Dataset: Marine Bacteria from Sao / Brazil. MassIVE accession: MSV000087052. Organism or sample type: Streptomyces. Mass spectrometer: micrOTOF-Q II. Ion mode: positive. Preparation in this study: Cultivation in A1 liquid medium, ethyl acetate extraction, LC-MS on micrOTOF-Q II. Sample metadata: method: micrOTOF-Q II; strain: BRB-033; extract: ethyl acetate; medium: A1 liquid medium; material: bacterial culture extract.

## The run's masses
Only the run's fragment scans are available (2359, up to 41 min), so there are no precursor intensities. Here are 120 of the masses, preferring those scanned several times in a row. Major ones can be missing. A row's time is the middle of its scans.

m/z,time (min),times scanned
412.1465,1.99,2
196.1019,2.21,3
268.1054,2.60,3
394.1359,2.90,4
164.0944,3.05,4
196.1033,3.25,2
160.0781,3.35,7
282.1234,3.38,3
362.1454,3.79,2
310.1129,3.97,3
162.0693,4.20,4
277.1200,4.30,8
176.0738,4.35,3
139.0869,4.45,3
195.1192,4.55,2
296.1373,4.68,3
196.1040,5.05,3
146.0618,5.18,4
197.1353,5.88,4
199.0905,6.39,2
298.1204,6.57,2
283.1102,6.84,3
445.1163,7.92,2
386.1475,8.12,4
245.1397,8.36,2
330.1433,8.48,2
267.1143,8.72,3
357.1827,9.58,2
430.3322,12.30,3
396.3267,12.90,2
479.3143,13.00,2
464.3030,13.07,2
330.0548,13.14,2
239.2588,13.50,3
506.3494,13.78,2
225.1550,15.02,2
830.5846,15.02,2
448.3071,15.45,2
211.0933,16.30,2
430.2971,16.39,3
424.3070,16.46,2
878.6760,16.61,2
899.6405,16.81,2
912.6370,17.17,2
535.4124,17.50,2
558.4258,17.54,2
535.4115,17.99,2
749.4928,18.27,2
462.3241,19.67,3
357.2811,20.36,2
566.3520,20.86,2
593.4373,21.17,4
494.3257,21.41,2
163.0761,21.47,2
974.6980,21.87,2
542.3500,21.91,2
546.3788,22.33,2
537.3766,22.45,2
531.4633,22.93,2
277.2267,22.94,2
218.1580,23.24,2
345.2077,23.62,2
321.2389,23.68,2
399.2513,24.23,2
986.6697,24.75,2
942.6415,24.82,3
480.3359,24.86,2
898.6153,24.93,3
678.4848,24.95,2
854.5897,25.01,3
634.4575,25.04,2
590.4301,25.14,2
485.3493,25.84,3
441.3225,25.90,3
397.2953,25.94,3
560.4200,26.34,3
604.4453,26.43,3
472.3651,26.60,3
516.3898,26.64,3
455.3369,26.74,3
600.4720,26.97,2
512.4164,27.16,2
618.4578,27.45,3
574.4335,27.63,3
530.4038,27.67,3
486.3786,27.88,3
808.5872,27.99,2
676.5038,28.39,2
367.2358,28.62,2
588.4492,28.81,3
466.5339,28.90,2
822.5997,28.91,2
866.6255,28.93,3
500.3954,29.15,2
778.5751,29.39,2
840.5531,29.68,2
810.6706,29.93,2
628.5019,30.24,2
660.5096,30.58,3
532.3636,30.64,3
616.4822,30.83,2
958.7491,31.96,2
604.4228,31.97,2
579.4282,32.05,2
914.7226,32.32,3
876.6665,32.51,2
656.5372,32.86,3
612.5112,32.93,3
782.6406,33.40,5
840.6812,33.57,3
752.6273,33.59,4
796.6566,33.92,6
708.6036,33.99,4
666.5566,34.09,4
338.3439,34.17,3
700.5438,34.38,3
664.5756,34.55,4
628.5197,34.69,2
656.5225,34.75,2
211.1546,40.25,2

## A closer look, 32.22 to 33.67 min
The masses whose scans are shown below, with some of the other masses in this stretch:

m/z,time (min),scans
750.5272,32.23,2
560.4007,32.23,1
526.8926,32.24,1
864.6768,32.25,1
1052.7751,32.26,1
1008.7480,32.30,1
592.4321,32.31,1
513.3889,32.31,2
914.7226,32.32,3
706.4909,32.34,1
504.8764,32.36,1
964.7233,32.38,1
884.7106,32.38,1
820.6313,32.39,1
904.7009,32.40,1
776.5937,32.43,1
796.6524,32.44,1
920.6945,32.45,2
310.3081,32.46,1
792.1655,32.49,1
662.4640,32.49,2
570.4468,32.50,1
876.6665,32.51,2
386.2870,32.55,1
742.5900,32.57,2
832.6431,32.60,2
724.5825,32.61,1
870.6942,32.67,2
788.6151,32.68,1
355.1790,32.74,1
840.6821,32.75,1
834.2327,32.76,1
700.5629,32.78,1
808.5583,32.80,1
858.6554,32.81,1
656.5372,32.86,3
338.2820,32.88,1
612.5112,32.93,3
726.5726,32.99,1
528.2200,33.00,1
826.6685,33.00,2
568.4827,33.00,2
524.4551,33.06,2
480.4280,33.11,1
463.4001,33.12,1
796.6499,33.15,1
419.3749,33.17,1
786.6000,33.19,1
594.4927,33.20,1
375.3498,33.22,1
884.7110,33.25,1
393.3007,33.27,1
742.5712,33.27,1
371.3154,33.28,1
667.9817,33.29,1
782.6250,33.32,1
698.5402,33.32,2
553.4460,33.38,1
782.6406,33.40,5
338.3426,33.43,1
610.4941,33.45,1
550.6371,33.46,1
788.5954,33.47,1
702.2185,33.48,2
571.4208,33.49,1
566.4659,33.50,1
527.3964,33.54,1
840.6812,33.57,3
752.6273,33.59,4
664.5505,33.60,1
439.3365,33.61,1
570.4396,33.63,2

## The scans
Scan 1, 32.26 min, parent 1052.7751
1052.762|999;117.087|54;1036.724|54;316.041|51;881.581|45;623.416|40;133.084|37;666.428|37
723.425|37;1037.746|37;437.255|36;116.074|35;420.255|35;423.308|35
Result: Tentative composition C52H110NO19+. This scan alone may not settle the call.

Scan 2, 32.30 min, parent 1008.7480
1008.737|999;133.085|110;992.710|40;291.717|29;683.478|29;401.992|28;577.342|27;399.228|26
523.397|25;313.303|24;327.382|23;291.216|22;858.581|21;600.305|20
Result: Tentative composition C50H106NO18+. This scan alone may not settle the call.

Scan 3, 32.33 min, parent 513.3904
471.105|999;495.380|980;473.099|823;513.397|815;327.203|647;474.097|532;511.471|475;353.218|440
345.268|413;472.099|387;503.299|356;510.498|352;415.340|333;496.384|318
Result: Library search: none. No confident formula.

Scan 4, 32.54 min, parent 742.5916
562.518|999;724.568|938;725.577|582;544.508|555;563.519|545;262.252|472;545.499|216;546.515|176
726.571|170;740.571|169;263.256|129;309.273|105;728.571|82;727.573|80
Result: Likely formula C42H79NO9 ([M+H]+, ion C42H80NO9+). Likely class: Sphingolipids.
Annotated peaks: m/z 728.571 C41H78NO9+ loss of CH2; m/z 724.568 C42H78NO8+ loss of H2O; m/z 563.519 C40H67O+; m/z 562.518 C36H68NO3+ loss of C6H12O6; m/z 544.508 C36H66NO2+ loss of C6H14O7; m/z 262.252 C18H32N+

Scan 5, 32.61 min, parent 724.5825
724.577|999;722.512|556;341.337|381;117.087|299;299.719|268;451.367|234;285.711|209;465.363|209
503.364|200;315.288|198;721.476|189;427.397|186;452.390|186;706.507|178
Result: Tentative composition C42H78NO8+. Another ion of the same compound would help confirm this.

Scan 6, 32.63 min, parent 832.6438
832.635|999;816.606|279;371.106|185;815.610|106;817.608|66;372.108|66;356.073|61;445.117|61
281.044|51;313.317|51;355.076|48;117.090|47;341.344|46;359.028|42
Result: Tentative composition C42H90NO14+. This scan alone may not settle the call.

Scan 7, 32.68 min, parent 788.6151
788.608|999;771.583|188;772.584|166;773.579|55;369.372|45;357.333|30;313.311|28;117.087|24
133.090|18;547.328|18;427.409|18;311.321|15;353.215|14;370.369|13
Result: Likely formula C40H82O13 ([M+NH4]+, ion C40H86NO13+).
Chance of each structure for C40H82O13 [M+NH4]+: 46% CCCCCCCCCCCCCCCCOCCOCCOCCOCCOCCOCCOCCOCCOCCOCCOCCOCCO; 6% CCCCCCCCC(CCCCCC)COCCOCCOCCOCCOCCOCCOCCOCCOCCOCCOCCOCCO; 3% CCCCCCCCCCCCC(CC)COCCOCCOCCOCCOCCOCCOCCOCCOCCOCCOCCOCCO; 45% none of these
Annotated peaks: m/z 788.608 precursor; m/z 771.583 C40H83O13+ loss of NH3; m/z 547.328 C24H51O13+; m/z 427.409 C27H55O3+; m/z 370.369 C23H48NO2+; m/z 369.372 C24H49O2+; m/z 357.333 C22H45O3+; m/z 353.215 C16H33O8+; m/z 313.311 C20H41O2+

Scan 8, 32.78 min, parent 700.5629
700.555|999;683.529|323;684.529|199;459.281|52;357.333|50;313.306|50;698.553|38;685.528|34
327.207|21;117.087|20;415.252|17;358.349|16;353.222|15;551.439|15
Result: Tentative composition C36H78NO11+.
Annotated peaks: m/z 700.555 precursor; m/z 684.529 C35H74NO11+ loss of CH4; m/z 683.529 C36H75O11+ loss of NH3; m/z 459.281 C20H43O11+; m/z 415.252 C18H39O10+; m/z 358.349 C25H44N+; m/z 357.333 C22H45O3+; m/z 313.306 C20H41O2+

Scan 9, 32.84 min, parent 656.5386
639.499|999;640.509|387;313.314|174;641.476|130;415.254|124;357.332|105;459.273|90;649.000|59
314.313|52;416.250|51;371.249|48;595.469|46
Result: Likely formula C34H70O10 ([M+NH4]+, ion C34H74NO10+).
Chance of each structure for C34H70O10 [M+NH4]+: 51% CCCCCCCCCCCCCCCCOCCOCCOCCOCCOCCOCCOCCOCCOCCO; 49% none of these
Annotated peaks: m/z 639.499 C34H71O10+ loss of NH3; m/z 595.469 C32H67O9+ loss of C2H7NO; m/z 416.250 C17H38NO10+; m/z 415.254 C18H39O10+; m/z 357.332 C22H45O3+

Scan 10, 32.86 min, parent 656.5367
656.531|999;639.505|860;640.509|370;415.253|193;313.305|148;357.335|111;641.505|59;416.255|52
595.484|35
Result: [M+NH4]+ of C34H70O10; a weak lead is CCCCCCCCCCCCCCCCOCCOCCOCCOCCOCCOCCOCCOCCOCCO or something close to it. Likely class: Organooxygen compounds.
Annotated peaks: m/z 656.531 precursor; m/z 639.505 C34H71O10+ loss of NH3; m/z 415.253 C18H39O10+; m/z 357.335 C22H45O3+; m/z 313.305 C20H41O2+

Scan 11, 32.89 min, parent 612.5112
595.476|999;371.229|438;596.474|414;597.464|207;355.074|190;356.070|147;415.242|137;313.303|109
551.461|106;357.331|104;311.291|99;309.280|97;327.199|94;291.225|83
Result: Tentative composition C32H70NO9+. This scan alone may not settle the call.
Annotated peaks: m/z 596.474 C31H66NO9+ loss of CH4; m/z 595.476 C32H67O9+ loss of NH3; m/z 371.229 C16H35O9+; m/z 327.199 C14H31O8+; m/z 311.291 C20H39O2+; m/z 309.280 C20H37O2+

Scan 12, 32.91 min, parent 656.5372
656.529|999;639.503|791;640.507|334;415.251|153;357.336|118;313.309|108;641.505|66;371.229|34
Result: [M+NH4]+ of C34H70O10; a weak lead is CCCCCCCCCCCCCCCCOCCOCCOCCOCCOCCOCCOCCOCCOCCO or something close to it. Likely class: Organooxygen compounds.
Annotated peaks: m/z 656.529 precursor; m/z 639.503 C34H71O10+ loss of NH3; m/z 415.251 C18H39O10+; m/z 371.229 C16H35O9+; m/z 357.336 C22H45O3+; m/z 313.309 C20H41O2+

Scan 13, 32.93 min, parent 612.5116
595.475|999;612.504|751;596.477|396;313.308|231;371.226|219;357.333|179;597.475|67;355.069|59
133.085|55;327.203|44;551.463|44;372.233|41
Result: [M+NH4]+ of C32H66O9; a weak lead is CCCCCCCCCCCCCCCCOCCOCCOCCOCCOCCOCCOCCOCCO or something close to it. Likely class: Organooxygen compounds.
Annotated peaks: m/z 612.504 precursor; m/z 595.475 C32H67O9+ loss of NH3; m/z 371.226 C16H35O9+; m/z 313.308 C20H41O2+

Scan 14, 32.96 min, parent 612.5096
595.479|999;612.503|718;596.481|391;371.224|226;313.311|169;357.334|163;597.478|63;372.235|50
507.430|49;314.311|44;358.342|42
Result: [M+NH4]+ of C32H66O9; a weak lead is CCCCCCCCCCCCCCCCOCCOCCOCCOCCOCCOCCOCCOCCO or something close to it. Likely class: Organooxygen compounds.
Annotated peaks: m/z 612.503 precursor; m/z 595.479 C32H67O9+ loss of NH3; m/z 371.224 C16H35O9+; m/z 313.311 C20H41O2+

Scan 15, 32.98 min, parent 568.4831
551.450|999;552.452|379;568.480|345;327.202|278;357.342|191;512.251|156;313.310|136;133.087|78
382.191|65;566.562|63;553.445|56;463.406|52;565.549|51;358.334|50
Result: Likely formula C30H62O8 ([M+NH4]+, ion C30H66NO8+). Likely class: Organooxygen compounds.
Chance of each structure for C30H62O8 [M+NH4]+: 52% CCCCCCCCCCCCCCCCOCCOCCOCCOCCOCCOCCOCCO; 4% CCCCCCCCC(CCCCCC)COCCOCCOCCOCCOCCOCCOCCO; 44% none of these
Annotated peaks: m/z 568.480 precursor; m/z 551.450 C30H63O8+ loss of NH3; m/z 327.202 C14H31O8+

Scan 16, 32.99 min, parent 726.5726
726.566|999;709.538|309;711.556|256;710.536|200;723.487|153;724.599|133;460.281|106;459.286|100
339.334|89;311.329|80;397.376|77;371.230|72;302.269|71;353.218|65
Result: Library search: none. No confident formula. Losses from the precursor: NH3 to 709.538.

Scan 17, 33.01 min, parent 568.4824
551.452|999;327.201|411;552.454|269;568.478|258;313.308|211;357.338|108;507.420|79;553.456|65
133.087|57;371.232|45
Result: [M+NH4]+ of C30H62O8; a weak lead is CCCCCCCCCCCCCCCCOCCOCCOCCOCCOCCOCCOCCO or something close to it. Likely class: Organooxygen compounds.
Annotated peaks: m/z 568.478 precursor; m/z 551.452 C30H63O8+ loss of NH3; m/z 507.420 C28H59O7+ loss of C2H7NO; m/z 327.201 C14H31O8+

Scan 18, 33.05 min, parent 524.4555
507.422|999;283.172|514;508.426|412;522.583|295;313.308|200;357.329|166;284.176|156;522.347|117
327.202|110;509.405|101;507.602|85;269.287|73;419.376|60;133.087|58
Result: Composition C28H62NO7+; not identified further. This scan alone may not settle the call.

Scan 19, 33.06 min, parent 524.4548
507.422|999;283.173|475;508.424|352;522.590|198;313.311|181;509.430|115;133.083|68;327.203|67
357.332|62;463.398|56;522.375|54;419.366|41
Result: [M+NH4]+ of C28H58O7; a weak lead is CCCCCCCCCCCCCCCCOCCOCCOCCOCCOCCOCCO or something close to it. Likely class: Organooxygen compounds.
Annotated peaks: m/z 507.422 C28H59O7+ loss of NH3; m/z 463.398 C26H55O6+ loss of C2H7NO; m/z 283.173 C12H27O7+

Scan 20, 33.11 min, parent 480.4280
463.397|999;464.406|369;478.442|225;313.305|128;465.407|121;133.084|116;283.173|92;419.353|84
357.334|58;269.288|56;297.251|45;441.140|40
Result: Likely formula C26H54O6 ([M+NH4]+, ion C26H58NO6+). Likely class: Organooxygen compounds. This scan alone may not settle the call.
Chance of each structure for C26H54O6 [M+NH4]+: 37% 2-[2-[2-[2-(2-hexadecoxyethoxy)ethoxy]ethoxy]ethoxy]ethanol, CCCCCCCCCCCCCCCCOCCOCCOCCOCCOCCO; 63% none of these
Annotated peaks: m/z 463.397 C26H55O6+ loss of NH3

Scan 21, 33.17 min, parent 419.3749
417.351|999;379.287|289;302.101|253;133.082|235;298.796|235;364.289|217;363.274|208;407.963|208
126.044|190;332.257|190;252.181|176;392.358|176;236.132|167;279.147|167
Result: Tentative composition C24H51O5+. Another ion of the same compound would help confirm this.

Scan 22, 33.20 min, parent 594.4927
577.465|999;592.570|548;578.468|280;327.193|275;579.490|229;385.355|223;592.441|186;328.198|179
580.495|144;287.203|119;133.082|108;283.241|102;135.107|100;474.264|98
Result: Tentative composition C32H68NO8+. This scan alone may not settle the call.

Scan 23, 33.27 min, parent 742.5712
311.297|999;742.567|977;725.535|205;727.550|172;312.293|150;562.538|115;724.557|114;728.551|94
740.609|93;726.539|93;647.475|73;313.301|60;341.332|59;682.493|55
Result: Composition C38H80NO12+; not identified further. This scan alone may not settle the call.

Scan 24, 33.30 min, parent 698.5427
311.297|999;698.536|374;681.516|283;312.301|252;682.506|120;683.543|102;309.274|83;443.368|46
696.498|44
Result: Tentative composition C36H76NO11+.

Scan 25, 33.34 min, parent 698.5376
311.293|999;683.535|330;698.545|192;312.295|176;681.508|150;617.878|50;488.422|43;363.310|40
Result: [M+NH4]+ of C36H72O11; a weak lead is CCCCCCCCCCCCCCCCCC(=O)OCCOCCOCCOCCOCCOCCOCCOCCOCCO or something close to it. This scan alone may not settle the call.
Annotated peaks: m/z 698.545 precursor; m/z 681.508 C36H73O11+ loss of NH3; m/z 363.310 C20H43O5+; m/z 311.293 C20H39O2+

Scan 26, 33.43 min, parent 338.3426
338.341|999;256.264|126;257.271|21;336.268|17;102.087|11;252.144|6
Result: Likely formula C22H43NO ([M+H]+, ion C22H44NO+). Likely class: Fatty Acyls.
Chance of each structure for C22H43NO [M+H]+: 39% N-cyclohexylhexadecanamide, CCCCCCCCCCCCCCCC(=O)NC1CCCCC1; 61% none of these
Annotated peaks: m/z 338.341 precursor; m/z 256.264 C16H34NO+ loss of C6H10

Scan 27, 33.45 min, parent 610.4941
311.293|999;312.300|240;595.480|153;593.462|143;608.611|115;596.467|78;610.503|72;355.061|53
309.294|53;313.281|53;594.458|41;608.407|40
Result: Likely formula C32H64O9 ([M+NH4]+, ion C32H68NO9+). Likely class: Fatty Acyls. This scan alone may not settle the call.
Chance of each structure for C32H64O9 [M+NH4]+: 46% CCCCCCCCCCCCCCCCCC(=O)OCCOCCOCCOCCOCCOCCOCCO; 54% none of these
Annotated peaks: m/z 596.467 C31H66NO9+ loss of CH2; m/z 594.458 C31H64NO9+ loss of CH4; m/z 593.462 C32H65O9+ loss of NH3; m/z 311.293 C20H39O2+

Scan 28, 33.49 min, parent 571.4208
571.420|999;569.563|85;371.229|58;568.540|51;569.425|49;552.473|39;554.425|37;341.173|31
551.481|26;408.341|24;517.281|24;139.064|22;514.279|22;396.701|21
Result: Composition C30H60NaO8+; not identified further. Another ion of the same compound would help confirm this.

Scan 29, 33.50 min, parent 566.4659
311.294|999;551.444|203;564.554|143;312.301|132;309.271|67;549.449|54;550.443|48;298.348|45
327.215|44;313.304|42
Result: [M+NH4]+ of C30H60O8; a weak lead is CCCCCCCCCCCCCCCCCC(=O)OCCOCCOCCOCCOCCOCCO or something close to it. Likely class: Fatty Acyls. This scan alone may not settle the call.
Annotated peaks: m/z 311.294 C20H39O2+; m/z 298.348 C20H44N+

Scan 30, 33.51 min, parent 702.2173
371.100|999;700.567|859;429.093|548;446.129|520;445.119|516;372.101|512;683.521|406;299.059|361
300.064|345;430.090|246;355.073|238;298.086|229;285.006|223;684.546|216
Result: Likely siloxane background ion. This scan alone may not settle the call.

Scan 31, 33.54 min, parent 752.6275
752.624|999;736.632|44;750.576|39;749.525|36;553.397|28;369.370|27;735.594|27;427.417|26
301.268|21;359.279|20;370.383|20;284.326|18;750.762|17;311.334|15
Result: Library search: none. No confident formula. Losses from the precursor: NH3 to 735.594.

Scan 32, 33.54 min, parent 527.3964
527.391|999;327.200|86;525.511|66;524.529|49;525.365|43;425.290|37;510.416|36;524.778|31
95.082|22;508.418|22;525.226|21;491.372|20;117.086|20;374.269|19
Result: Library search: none. No confident formula. Losses from the precursor: 2 H2O to 491.372.

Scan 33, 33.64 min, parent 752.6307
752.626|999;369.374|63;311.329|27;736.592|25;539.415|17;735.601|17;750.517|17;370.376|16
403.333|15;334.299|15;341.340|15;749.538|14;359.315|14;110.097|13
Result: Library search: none. No confident formula. Losses from the precursor: NH3 to 735.601. Small ions: 110.097 C7H12N+.

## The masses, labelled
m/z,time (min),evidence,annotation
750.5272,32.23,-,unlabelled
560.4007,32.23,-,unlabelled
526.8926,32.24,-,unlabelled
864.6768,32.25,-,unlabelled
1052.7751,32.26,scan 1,tentatively C52H110NO19+
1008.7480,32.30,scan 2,tentatively C50H106NO18+
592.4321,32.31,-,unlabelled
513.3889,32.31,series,"likely a PEG-type polymer or detergent, one of a series with steps of C2H4O"
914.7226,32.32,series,"likely a PEG-type polymer or detergent, one of a series with steps of C2H4O"
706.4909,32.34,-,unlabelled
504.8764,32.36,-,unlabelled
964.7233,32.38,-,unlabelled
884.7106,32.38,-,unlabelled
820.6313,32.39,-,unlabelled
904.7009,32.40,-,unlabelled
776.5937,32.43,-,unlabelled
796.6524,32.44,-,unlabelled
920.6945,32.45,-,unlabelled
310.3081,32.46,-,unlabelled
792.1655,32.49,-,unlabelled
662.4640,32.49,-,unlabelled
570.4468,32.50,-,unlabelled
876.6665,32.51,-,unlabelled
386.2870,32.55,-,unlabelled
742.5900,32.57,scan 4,probably C42H79NO9 [M+H]+
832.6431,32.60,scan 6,tentatively C42H90NO14+
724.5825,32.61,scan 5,tentatively C42H78NO8+
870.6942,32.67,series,"likely a PEG-type polymer or detergent, one of a series with steps of C2H4O"
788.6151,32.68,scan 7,probably C40H82O13 [M+NH4]+
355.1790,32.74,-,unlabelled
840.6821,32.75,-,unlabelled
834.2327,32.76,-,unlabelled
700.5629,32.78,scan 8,"tentatively C36H78NO11+, in a PEG-type series, so probably a contaminant"
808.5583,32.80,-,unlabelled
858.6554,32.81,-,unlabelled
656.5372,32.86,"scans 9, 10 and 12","tentatively CCCCCCCCCCCCCCCCOCCOCCOCCOCCOCCOCCOCCOCCOCCO or an isomer, C34H70O10 [M+NH4]+, usually a lab contaminant"
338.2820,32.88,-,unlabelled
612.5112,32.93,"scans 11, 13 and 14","tentatively CCCCCCCCCCCCCCCCOCCOCCOCCOCCOCCOCCOCCOCCO or an isomer, C32H66O9 [M+NH4]+, usually a lab contaminant"
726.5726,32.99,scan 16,unlabelled
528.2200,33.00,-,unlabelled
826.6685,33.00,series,"likely a PEG-type polymer or detergent, one of a series with steps of C2H4O"
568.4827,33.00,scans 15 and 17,"tentatively CCCCCCCCCCCCCCCCOCCOCCOCCOCCOCCOCCOCCO or an isomer, C30H62O8 [M+NH4]+, usually a lab contaminant"
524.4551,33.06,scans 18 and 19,"tentatively CCCCCCCCCCCCCCCCOCCOCCOCCOCCOCCOCCO or an isomer, C28H58O7 [M+NH4]+, usually a lab contaminant"
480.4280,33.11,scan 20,probably C26H54O6 [M+NH4]+
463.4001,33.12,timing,probably [M+H]+ of the molecule that gives 480.4280 (C26H54O6)
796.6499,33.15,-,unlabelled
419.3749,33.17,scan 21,tentatively C24H51O5+
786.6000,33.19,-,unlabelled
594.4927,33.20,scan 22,tentatively C32H68NO8+
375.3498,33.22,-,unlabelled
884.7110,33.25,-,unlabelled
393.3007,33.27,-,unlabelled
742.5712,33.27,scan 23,probably C38H80NO12+
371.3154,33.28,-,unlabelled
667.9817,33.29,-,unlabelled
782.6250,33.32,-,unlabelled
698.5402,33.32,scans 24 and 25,"tentatively CCCCCCCCCCCCCCCCCC(=O)OCCOCCOCCOCCOCCOCCOCCOCCOCCO or an isomer, C36H72O11 [M+NH4]+, usually a lab contaminant"
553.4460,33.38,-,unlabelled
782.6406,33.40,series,"likely a PEG-type polymer or detergent, one of a series with steps of C2H4O"
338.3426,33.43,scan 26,probably C22H43NO [M+H]+
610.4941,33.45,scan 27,probably C32H64O9 [M+NH4]+
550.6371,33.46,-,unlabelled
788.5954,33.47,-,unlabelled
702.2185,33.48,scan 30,probably a siloxane background ion
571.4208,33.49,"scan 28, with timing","probably [M+Na]+ of the molecule that gives 566.4659 (tentatively CCCCCCCCCCCCCCCCCC(=O)OCCOCCOCCOCCOCCOCCO or an isomer), usually a lab contaminant"
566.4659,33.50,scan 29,"tentatively CCCCCCCCCCCCCCCCCC(=O)OCCOCCOCCOCCOCCOCCO or an isomer, C30H60O8 [M+NH4]+, usually a lab contaminant"
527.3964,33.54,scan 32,unlabelled
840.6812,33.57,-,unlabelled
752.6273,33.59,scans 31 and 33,unlabelled
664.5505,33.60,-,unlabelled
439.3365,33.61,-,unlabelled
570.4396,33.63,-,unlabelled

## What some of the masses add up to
- At 33.11 min, 2 masses probably come from one molecule, C26H54O6: 480.4280 [M+NH4]+ and 463.4001 [M+H]+.
- At 33.50 min, 2 masses probably come from one molecule, tentatively CCCCCCCCCCCCCCCCCC(=O)OCCOCCOCCOCCOCCOCCO or an isomer (C30H60O8), usually a lab contaminant: 566.4659 [M+NH4]+ and 571.4208 [M+Na]+.